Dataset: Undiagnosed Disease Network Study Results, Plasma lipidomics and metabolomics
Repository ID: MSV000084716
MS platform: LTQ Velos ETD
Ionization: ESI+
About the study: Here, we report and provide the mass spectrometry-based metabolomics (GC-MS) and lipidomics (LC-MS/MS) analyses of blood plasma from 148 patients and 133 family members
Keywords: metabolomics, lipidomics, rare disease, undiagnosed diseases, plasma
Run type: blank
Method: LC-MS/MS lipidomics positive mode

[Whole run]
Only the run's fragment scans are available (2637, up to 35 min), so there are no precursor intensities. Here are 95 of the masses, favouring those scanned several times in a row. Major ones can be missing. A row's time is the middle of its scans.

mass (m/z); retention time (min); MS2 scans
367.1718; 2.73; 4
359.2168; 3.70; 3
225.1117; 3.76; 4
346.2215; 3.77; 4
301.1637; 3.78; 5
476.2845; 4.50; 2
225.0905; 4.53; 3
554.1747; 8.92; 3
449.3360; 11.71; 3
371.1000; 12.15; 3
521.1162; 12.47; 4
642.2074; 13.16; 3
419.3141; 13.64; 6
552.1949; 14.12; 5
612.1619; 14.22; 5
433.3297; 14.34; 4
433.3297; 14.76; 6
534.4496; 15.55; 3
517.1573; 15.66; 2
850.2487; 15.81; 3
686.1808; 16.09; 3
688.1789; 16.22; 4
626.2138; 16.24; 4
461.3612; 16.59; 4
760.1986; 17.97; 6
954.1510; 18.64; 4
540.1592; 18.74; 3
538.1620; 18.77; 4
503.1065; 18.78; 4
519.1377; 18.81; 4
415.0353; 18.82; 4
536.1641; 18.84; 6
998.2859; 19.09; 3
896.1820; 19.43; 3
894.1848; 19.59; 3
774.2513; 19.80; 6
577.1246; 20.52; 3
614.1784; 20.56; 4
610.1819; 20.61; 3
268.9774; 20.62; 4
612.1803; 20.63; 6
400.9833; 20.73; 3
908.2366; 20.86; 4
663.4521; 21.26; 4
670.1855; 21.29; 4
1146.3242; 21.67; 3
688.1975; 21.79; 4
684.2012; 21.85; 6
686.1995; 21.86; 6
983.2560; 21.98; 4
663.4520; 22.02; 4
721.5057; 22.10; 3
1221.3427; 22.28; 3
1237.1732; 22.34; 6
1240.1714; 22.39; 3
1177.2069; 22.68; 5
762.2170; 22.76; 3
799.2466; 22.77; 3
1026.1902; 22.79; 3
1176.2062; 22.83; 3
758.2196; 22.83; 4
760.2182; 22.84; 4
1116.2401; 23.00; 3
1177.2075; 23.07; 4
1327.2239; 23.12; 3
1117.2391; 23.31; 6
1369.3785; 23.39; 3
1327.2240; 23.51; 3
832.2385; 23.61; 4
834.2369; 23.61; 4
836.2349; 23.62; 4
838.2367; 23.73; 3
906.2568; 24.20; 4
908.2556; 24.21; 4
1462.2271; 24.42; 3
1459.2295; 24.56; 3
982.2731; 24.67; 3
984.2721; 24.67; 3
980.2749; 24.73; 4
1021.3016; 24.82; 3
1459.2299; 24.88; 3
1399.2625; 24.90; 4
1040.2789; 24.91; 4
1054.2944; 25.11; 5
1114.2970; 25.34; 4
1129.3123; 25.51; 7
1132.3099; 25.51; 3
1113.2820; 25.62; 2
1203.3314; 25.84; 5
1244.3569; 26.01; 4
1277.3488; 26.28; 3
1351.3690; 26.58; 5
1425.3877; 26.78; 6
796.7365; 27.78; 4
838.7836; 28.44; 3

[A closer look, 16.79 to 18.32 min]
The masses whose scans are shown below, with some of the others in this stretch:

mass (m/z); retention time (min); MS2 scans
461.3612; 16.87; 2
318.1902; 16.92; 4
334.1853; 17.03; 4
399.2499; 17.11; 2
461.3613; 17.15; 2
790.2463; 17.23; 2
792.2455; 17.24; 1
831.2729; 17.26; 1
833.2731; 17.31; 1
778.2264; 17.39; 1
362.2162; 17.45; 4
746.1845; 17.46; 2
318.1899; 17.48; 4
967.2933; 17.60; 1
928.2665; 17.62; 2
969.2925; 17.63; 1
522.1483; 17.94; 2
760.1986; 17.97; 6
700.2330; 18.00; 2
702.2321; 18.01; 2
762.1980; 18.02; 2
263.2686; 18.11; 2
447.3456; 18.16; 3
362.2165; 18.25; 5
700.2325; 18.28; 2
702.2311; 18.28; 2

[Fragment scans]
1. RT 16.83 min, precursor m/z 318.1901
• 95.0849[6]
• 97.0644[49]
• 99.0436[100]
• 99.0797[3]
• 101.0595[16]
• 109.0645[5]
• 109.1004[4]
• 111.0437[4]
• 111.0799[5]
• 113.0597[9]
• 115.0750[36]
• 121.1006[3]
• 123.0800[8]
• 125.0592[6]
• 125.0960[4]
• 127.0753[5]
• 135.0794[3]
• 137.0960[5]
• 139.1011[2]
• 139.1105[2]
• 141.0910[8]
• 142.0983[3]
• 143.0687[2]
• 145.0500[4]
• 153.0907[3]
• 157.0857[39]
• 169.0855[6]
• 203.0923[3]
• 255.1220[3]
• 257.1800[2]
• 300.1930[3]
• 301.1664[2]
The ion is C15H28NO6+.
Annotated peaks:
- 95.0849: C7H11+
- 97.0644: C6H9O+
- 99.0436: C5H7O2+
- 101.0595: C5H9O2+
- 109.0645: C7H9O+
- 111.0799: C7H11O+
- 113.0597: C6H9O2+
- 115.0750: C6H11O2+
- 123.0800: C8H11O+ loss of C7H17NO5
- 125.0592: C7H9O2+ loss of C8H19NO4
- 125.0960: C8H13O+ loss of C7H15NO5
- 127.0753: C7H11O2+ loss of C8H17NO4
- 137.0960: C9H13O+ loss of C6H15NO5
- 141.0910: C8H13O2+ loss of C7H15NO4
- 157.0857: C8H13O3+ loss of C7H15NO3
- 169.0855: C9H13O3+ loss of C6H15NO3

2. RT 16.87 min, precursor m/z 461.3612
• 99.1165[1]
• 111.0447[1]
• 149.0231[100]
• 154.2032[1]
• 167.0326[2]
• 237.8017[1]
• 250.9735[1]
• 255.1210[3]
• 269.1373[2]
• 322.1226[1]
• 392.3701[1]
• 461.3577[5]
C29H49O4+; most likely C29H48O4 as [M+H]+. No structure assigned. Class: Benzene and substituted derivatives.
Annotated peaks:
- 149.0231: C8H5O3+
- 461.3577: precursor
Structure candidates for C29H48O4 [M+H]+, most likely first:
- 25% 1-O-decyl 2-O-undecyl benzene-1,2-dicarboxylate, CCCCCCCCCCCOC(=O)c1ccccc1C(=O)OCCCCCCCCCC
- 4% CCCCCCCCCCCCCCOC(=O)c1ccccc1C(=O)OC(C(C)C)C(C)C
- 3% 2-O-heptan-2-yl 1-O-tetradecyl benzene-1,2-dicarboxylate, CCCCCCCCCCCCCCOC(=O)c1ccccc1C(=O)OC(C)CCCCC
- 3% 1-O-decyl 2-O-(9-methyldecyl) benzene-1,2-dicarboxylate, CCCCCCCCCCOC(=O)c1ccccc1C(=O)OCCCCCCCCC(C)C
- 65% other

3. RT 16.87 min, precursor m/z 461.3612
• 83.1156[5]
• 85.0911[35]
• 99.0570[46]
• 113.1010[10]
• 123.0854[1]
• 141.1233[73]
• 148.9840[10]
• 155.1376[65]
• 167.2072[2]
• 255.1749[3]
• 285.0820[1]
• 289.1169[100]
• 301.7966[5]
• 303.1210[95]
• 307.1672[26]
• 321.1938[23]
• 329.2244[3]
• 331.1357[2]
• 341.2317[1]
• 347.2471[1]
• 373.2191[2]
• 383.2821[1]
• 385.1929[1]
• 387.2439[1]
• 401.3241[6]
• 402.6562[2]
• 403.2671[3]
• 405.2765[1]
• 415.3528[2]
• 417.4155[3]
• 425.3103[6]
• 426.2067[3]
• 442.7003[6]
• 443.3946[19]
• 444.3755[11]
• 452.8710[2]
The ion is C29H49O4+. A better scan would help confirm this. Some main peaks are unassigned, so the spectrum may be mixed.

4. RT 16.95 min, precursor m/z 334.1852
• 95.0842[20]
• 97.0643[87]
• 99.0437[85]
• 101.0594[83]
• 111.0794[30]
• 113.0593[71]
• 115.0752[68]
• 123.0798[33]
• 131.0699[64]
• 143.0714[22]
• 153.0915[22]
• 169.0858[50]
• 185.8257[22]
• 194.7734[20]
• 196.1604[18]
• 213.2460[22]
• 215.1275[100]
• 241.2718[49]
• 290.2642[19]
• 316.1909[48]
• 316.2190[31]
Best ion formula, uncertain: C15H28NO7+. The call may need more than this one scan.
Annotated peaks:
- 97.0643: C6H9O+
- 99.0437: C5H7O2+
- 101.0594: C5H9O2+
- 111.0794: C7H11O+
- 113.0593: C6H9O2+
- 115.0752: C6H11O2+
- 123.0798: C8H11O+
- 131.0699: C6H11O3+
- 153.0915: C9H13O2+ loss of C6H15NO5
- 169.0858: C9H13O3+ loss of C6H15NO4
- 215.1275: C11H19O4+ loss of C4H9NO3

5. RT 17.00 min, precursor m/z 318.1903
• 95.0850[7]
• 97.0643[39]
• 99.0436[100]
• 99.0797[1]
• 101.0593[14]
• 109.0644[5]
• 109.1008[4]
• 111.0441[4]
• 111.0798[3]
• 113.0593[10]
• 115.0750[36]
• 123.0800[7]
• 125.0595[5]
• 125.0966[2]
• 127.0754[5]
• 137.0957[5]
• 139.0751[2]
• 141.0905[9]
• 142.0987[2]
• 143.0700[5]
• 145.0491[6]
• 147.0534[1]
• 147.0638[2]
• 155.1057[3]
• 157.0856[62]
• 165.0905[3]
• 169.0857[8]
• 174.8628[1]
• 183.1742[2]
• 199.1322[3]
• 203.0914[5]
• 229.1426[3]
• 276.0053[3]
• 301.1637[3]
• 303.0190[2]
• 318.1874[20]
The ion is C15H28NO6+.
Annotated peaks:
- 95.0850: C7H11+
- 97.0643: C6H9O+
- 99.0436: C5H7O2+
- 101.0593: C5H9O2+
- 109.0644: C7H9O+
- 113.0593: C6H9O2+
- 115.0750: C6H11O2+
- 123.0800: C8H11O+ loss of C7H17NO5
- 125.0595: C7H9O2+ loss of C8H19NO4
- 127.0754: C7H11O2+ loss of C8H17NO4
- 137.0957: C9H13O+ loss of C6H15NO5
- 141.0905: C8H13O2+ loss of C7H15NO4
- 143.0700: C7H11O3+ loss of C8H17NO3
- 145.0491: C6H9O4+ loss of C9H19NO2
- 157.0856: C8H13O3+ loss of C7H15NO3
- 169.0857: C9H13O3+ loss of C6H15NO3
- 203.0914: C9H15O5+ loss of C6H13NO
- 318.1874: precursor

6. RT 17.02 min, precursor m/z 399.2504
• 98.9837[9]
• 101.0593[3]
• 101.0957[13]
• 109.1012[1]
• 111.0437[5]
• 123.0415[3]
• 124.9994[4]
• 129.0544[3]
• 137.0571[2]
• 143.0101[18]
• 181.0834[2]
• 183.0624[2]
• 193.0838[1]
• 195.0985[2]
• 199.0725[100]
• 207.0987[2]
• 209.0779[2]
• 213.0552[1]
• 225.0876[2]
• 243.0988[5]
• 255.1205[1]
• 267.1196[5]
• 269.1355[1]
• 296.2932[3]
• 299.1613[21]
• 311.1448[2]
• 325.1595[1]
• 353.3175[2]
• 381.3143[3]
Level 3: C18H39O7P | [M+H]+ | Tri(butoxyethyl)phosphate or isomer | CCCCOCCOP(=O)(OCCOCCCC)OCCOCCCC. Belongs to Organic acids and derivatives > Organic phosphoric acids and derivatives.
Annotated peaks:
- 98.9837: H4O4P+
- 101.0957: C6H13O+
- 124.9994: C2H6O4P+
- 143.0101: C2H8O5P+
- 199.0725: C6H16O5P+
- 225.0876: C8H18O5P+ loss of C10H22O2
- 243.0988: C8H20O6P+ loss of C10H20O
- 299.1613: C12H28O6P+ loss of C6H12O

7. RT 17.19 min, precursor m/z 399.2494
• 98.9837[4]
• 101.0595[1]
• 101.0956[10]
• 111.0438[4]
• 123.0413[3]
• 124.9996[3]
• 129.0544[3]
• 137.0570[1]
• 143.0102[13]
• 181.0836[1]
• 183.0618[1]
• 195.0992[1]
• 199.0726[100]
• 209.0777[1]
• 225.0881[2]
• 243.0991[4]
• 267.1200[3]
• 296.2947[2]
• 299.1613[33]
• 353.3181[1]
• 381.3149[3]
[M+H]+ of Tri(butoxyethyl)phosphate (C18H39O7P); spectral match. CCCCOCCOP(=O)(OCCOCCCC)OCCOCCCC. Belongs to Organic acids and derivatives > Organic phosphoric acids and derivatives.
Annotated peaks:
- 98.9837: H4O4P+
- 101.0956: C6H13O+
- 124.9996: C2H6O4P+
- 143.0102: C2H8O5P+
- 199.0726: C6H16O5P+
- 225.0881: C8H18O5P+ loss of C10H22O2
- 243.0991: C8H20O6P+ loss of C10H20O
- 299.1613: C12H28O6P+ loss of C6H12O

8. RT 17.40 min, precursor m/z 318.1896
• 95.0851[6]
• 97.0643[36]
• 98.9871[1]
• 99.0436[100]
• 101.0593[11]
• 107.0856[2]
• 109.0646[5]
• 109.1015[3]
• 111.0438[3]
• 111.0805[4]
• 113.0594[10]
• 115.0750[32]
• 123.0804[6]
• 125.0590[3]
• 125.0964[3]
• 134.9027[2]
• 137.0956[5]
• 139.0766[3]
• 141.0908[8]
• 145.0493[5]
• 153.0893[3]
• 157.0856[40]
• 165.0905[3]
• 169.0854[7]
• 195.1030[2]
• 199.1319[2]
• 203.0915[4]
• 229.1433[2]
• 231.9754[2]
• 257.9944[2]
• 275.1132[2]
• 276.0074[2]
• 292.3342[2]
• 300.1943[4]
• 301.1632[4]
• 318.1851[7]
C15H28NO6+; most likely C15H24O6 as [M+NH4]+. No structure assigned.
Annotated peaks:
- 95.0851: C7H11+
- 97.0643: C6H9O+
- 99.0436: C5H7O2+
- 101.0593: C5H9O2+
- 109.0646: C7H9O+
- 113.0594: C6H9O2+
- 115.0750: C6H11O2+
- 123.0804: C8H11O+ loss of C7H17NO5
- 137.0956: C9H13O+ loss of C6H15NO5
- 141.0908: C8H13O2+ loss of C7H15NO4
- 145.0493: C6H9O4+ loss of C9H19NO2
- 157.0856: C8H13O3+ loss of C7H15NO3
- 169.0854: C9H13O3+ loss of C6H15NO3
- 203.0915: C9H15O5+ loss of C6H13NO
- 301.1632: C15H25O6+ loss of NH3

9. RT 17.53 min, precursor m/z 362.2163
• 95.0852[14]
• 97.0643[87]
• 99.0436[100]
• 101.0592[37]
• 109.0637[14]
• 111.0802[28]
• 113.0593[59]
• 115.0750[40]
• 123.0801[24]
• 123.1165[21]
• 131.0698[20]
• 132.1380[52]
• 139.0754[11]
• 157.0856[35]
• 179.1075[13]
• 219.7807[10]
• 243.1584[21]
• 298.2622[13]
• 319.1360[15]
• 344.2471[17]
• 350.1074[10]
The ion is C17H32NO7+.
Annotated peaks:
- 95.0852: C7H11+
- 97.0643: C6H9O+
- 99.0436: C5H7O2+
- 101.0592: C5H9O2+
- 109.0637: C7H9O+
- 111.0802: C7H11O+
- 113.0593: C6H9O2+
- 115.0750: C6H11O2+
- 123.0801: C8H11O+
- 123.1165: C9H15+
- 131.0698: C6H11O3+
- 139.0754: C8H11O2+
- 157.0856: C8H13O3+
- 243.1584: C13H23O4+ loss of C4H9NO3

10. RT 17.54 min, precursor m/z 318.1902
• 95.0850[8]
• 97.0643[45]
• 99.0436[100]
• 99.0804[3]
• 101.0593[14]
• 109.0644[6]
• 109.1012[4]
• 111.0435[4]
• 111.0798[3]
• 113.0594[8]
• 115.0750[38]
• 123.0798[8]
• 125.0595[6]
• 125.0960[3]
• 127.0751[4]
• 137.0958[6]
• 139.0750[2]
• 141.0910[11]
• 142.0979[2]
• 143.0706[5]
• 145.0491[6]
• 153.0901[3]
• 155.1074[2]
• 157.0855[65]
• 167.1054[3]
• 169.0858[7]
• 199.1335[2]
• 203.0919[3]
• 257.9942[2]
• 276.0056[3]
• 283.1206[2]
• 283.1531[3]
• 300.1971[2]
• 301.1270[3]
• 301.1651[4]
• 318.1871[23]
The ion is C15H28NO6+.
Annotated peaks:
- 95.0850: C7H11+
- 97.0643: C6H9O+
- 99.0436: C5H7O2+
- 101.0593: C5H9O2+
- 109.0644: C7H9O+
- 109.1012: C8H13+
- 111.0435: C6H7O2+
- 113.0594: C6H9O2+
- 115.0750: C6H11O2+
- 123.0798: C8H11O+ loss of C7H17NO5
- 125.0595: C7H9O2+ loss of C8H19NO4
- 127.0751: C7H11O2+ loss of C8H17NO4
- 137.0958: C9H13O+ loss of C6H15NO5
- 141.0910: C8H13O2+ loss of C7H15NO4
- 143.0706: C7H11O3+ loss of C8H17NO3
- 145.0491: C6H9O4+ loss of C9H19NO2
- 157.0855: C8H13O3+ loss of C7H15NO3
- 169.0858: C9H13O3+ loss of C6H15NO3
- 318.1871: precursor

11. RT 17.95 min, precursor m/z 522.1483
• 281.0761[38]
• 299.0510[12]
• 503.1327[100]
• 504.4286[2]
Reads as siloxane background ion. A better scan would help confirm this.

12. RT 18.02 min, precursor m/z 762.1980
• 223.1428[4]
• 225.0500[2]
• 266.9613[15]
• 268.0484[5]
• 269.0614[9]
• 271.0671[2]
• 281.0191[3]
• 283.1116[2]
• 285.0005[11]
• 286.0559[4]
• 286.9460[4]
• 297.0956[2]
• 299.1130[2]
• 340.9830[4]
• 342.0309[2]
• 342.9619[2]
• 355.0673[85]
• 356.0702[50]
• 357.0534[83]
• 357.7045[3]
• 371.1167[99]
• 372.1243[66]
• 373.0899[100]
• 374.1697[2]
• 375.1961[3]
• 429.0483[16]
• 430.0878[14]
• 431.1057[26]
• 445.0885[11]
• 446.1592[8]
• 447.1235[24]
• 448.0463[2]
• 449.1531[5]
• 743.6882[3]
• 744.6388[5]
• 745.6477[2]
Reads as siloxane background ion. A better scan would help confirm this.

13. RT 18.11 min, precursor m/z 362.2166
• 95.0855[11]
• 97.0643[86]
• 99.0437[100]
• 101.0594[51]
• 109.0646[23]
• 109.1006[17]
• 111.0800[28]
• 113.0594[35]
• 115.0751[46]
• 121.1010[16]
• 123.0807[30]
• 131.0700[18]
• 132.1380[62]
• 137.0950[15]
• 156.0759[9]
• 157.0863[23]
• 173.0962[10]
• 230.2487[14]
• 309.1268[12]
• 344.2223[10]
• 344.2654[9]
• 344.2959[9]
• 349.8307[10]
The ion is C17H32NO7+.
Annotated peaks:
- 95.0855: C7H11+
- 97.0643: C6H9O+
- 99.0437: C5H7O2+
- 101.0594: C5H9O2+
- 109.0646: C7H9O+
- 109.1006: C8H13+
- 111.0800: C7H11O+
- 113.0594: C6H9O2+
- 115.0751: C6H11O2+
- 121.1010: C9H13+
- 123.0807: C8H11O+
- 131.0700: C6H11O3+
- 137.0950: C9H13O+
- 157.0863: C8H13O3+
- 173.0962: C12H13O+

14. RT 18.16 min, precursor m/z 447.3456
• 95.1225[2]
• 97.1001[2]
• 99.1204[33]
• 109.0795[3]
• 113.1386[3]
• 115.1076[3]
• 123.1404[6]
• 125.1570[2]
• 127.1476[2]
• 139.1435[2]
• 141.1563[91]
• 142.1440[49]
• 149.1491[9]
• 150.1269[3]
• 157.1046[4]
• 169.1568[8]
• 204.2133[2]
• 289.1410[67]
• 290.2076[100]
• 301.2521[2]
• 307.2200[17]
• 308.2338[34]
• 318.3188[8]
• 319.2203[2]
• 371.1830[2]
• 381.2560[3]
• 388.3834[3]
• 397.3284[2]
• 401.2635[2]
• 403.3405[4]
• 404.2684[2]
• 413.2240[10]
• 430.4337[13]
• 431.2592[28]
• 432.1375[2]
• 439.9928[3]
Best ion formula, uncertain: C28H47O4+. A better scan would help confirm this. Some main peaks are unassigned, so the spectrum may be mixed.

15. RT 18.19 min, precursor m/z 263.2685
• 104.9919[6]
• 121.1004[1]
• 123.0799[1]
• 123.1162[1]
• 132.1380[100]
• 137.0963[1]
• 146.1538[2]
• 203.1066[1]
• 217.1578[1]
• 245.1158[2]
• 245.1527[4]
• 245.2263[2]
Best ion formula, uncertain: C14H35N2O2+.
Annotated peaks:
- 132.1380: C7H18NO+ loss of C7H17NO

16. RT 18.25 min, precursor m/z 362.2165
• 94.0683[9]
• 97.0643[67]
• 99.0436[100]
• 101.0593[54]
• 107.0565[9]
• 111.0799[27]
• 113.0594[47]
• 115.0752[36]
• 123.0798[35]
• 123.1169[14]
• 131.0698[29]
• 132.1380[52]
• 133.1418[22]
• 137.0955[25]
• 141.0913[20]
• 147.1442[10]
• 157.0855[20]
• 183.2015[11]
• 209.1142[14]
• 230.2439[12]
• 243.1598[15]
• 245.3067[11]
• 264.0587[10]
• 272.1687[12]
The ion is C17H32NO7+.
Annotated peaks:
- 97.0643: C6H9O+
- 99.0436: C5H7O2+
- 101.0593: C5H9O2+
- 111.0799: C7H11O+
- 113.0594: C6H9O2+
- 115.0752: C6H11O2+
- 123.0798: C8H11O+
- 123.1169: C9H15+
- 131.0698: C6H11O3+
- 137.0955: C9H13O+
- 141.0913: C8H13O2+
- 157.0855: C8H13O3+

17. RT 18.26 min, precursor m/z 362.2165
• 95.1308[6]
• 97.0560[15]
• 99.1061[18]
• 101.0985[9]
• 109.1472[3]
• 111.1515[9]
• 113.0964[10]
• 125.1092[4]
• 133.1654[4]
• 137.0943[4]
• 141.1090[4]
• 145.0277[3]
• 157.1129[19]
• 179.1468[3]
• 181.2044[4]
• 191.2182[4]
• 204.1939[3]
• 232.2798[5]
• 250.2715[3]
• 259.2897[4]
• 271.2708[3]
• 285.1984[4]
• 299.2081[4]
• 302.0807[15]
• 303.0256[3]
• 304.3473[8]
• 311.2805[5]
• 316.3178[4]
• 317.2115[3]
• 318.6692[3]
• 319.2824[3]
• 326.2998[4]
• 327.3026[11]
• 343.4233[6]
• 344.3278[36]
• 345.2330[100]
The ion is C17H32NO7+. A better scan would help confirm this. Some main peaks are unassigned, so the spectrum may be mixed.

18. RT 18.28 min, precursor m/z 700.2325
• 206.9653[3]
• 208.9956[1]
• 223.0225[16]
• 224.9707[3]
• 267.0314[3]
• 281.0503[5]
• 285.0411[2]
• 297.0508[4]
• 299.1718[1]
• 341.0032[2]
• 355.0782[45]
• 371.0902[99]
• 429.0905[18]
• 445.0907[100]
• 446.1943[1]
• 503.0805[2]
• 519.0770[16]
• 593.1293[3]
Reads as siloxane background ion. A better scan would help confirm this.

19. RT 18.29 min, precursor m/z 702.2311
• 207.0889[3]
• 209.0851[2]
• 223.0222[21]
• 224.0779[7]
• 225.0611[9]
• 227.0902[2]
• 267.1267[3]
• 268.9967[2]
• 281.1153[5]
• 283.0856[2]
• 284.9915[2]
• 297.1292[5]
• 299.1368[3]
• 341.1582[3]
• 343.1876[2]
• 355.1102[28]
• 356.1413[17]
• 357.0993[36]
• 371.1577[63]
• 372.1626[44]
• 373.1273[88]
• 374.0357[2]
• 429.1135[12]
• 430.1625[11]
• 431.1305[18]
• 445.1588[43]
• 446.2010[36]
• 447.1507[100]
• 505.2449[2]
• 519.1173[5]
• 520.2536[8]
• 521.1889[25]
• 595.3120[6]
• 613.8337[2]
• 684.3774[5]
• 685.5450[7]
Reads as siloxane background ion. A better scan would help confirm this.

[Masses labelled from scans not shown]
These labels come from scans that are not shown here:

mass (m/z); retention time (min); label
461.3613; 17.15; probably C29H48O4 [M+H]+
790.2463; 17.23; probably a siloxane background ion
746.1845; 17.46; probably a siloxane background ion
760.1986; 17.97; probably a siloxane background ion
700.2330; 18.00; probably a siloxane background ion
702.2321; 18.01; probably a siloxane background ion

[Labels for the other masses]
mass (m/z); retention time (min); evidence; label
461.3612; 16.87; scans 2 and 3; probably C29H48O4 [M+H]+
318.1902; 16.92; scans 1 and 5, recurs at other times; C15H28NO6+ (perhaps background, or a peak's tail)
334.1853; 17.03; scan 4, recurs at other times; tentatively C15H28NO7+ (perhaps background, or a peak's tail)
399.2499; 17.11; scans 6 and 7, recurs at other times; putatively Tri(butoxyethyl)phosphate, C18H39O7P [M+H]+, usually a lab contaminant (perhaps background, or a peak's tail)
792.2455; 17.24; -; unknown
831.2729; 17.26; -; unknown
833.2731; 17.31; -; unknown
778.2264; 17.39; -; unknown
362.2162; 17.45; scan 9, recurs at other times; C17H32NO7+ (perhaps background, or a peak's tail)
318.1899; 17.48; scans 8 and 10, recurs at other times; probably C15H24O6 [M+NH4]+ (perhaps background, or a peak's tail)
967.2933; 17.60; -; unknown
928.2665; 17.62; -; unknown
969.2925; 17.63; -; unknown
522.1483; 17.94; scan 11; probably a siloxane background ion
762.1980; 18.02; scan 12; probably a siloxane background ion
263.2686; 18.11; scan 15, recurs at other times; tentatively C14H35N2O2+ (perhaps background, or a peak's tail)
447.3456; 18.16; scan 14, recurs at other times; tentatively C28H47O4+ (the spectrum may be mixed) (perhaps background, or a peak's tail)
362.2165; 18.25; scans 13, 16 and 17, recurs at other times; C17H32NO7+ (perhaps background, or a peak's tail)
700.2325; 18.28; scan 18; probably a siloxane background ion
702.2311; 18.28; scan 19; probably a siloxane background ion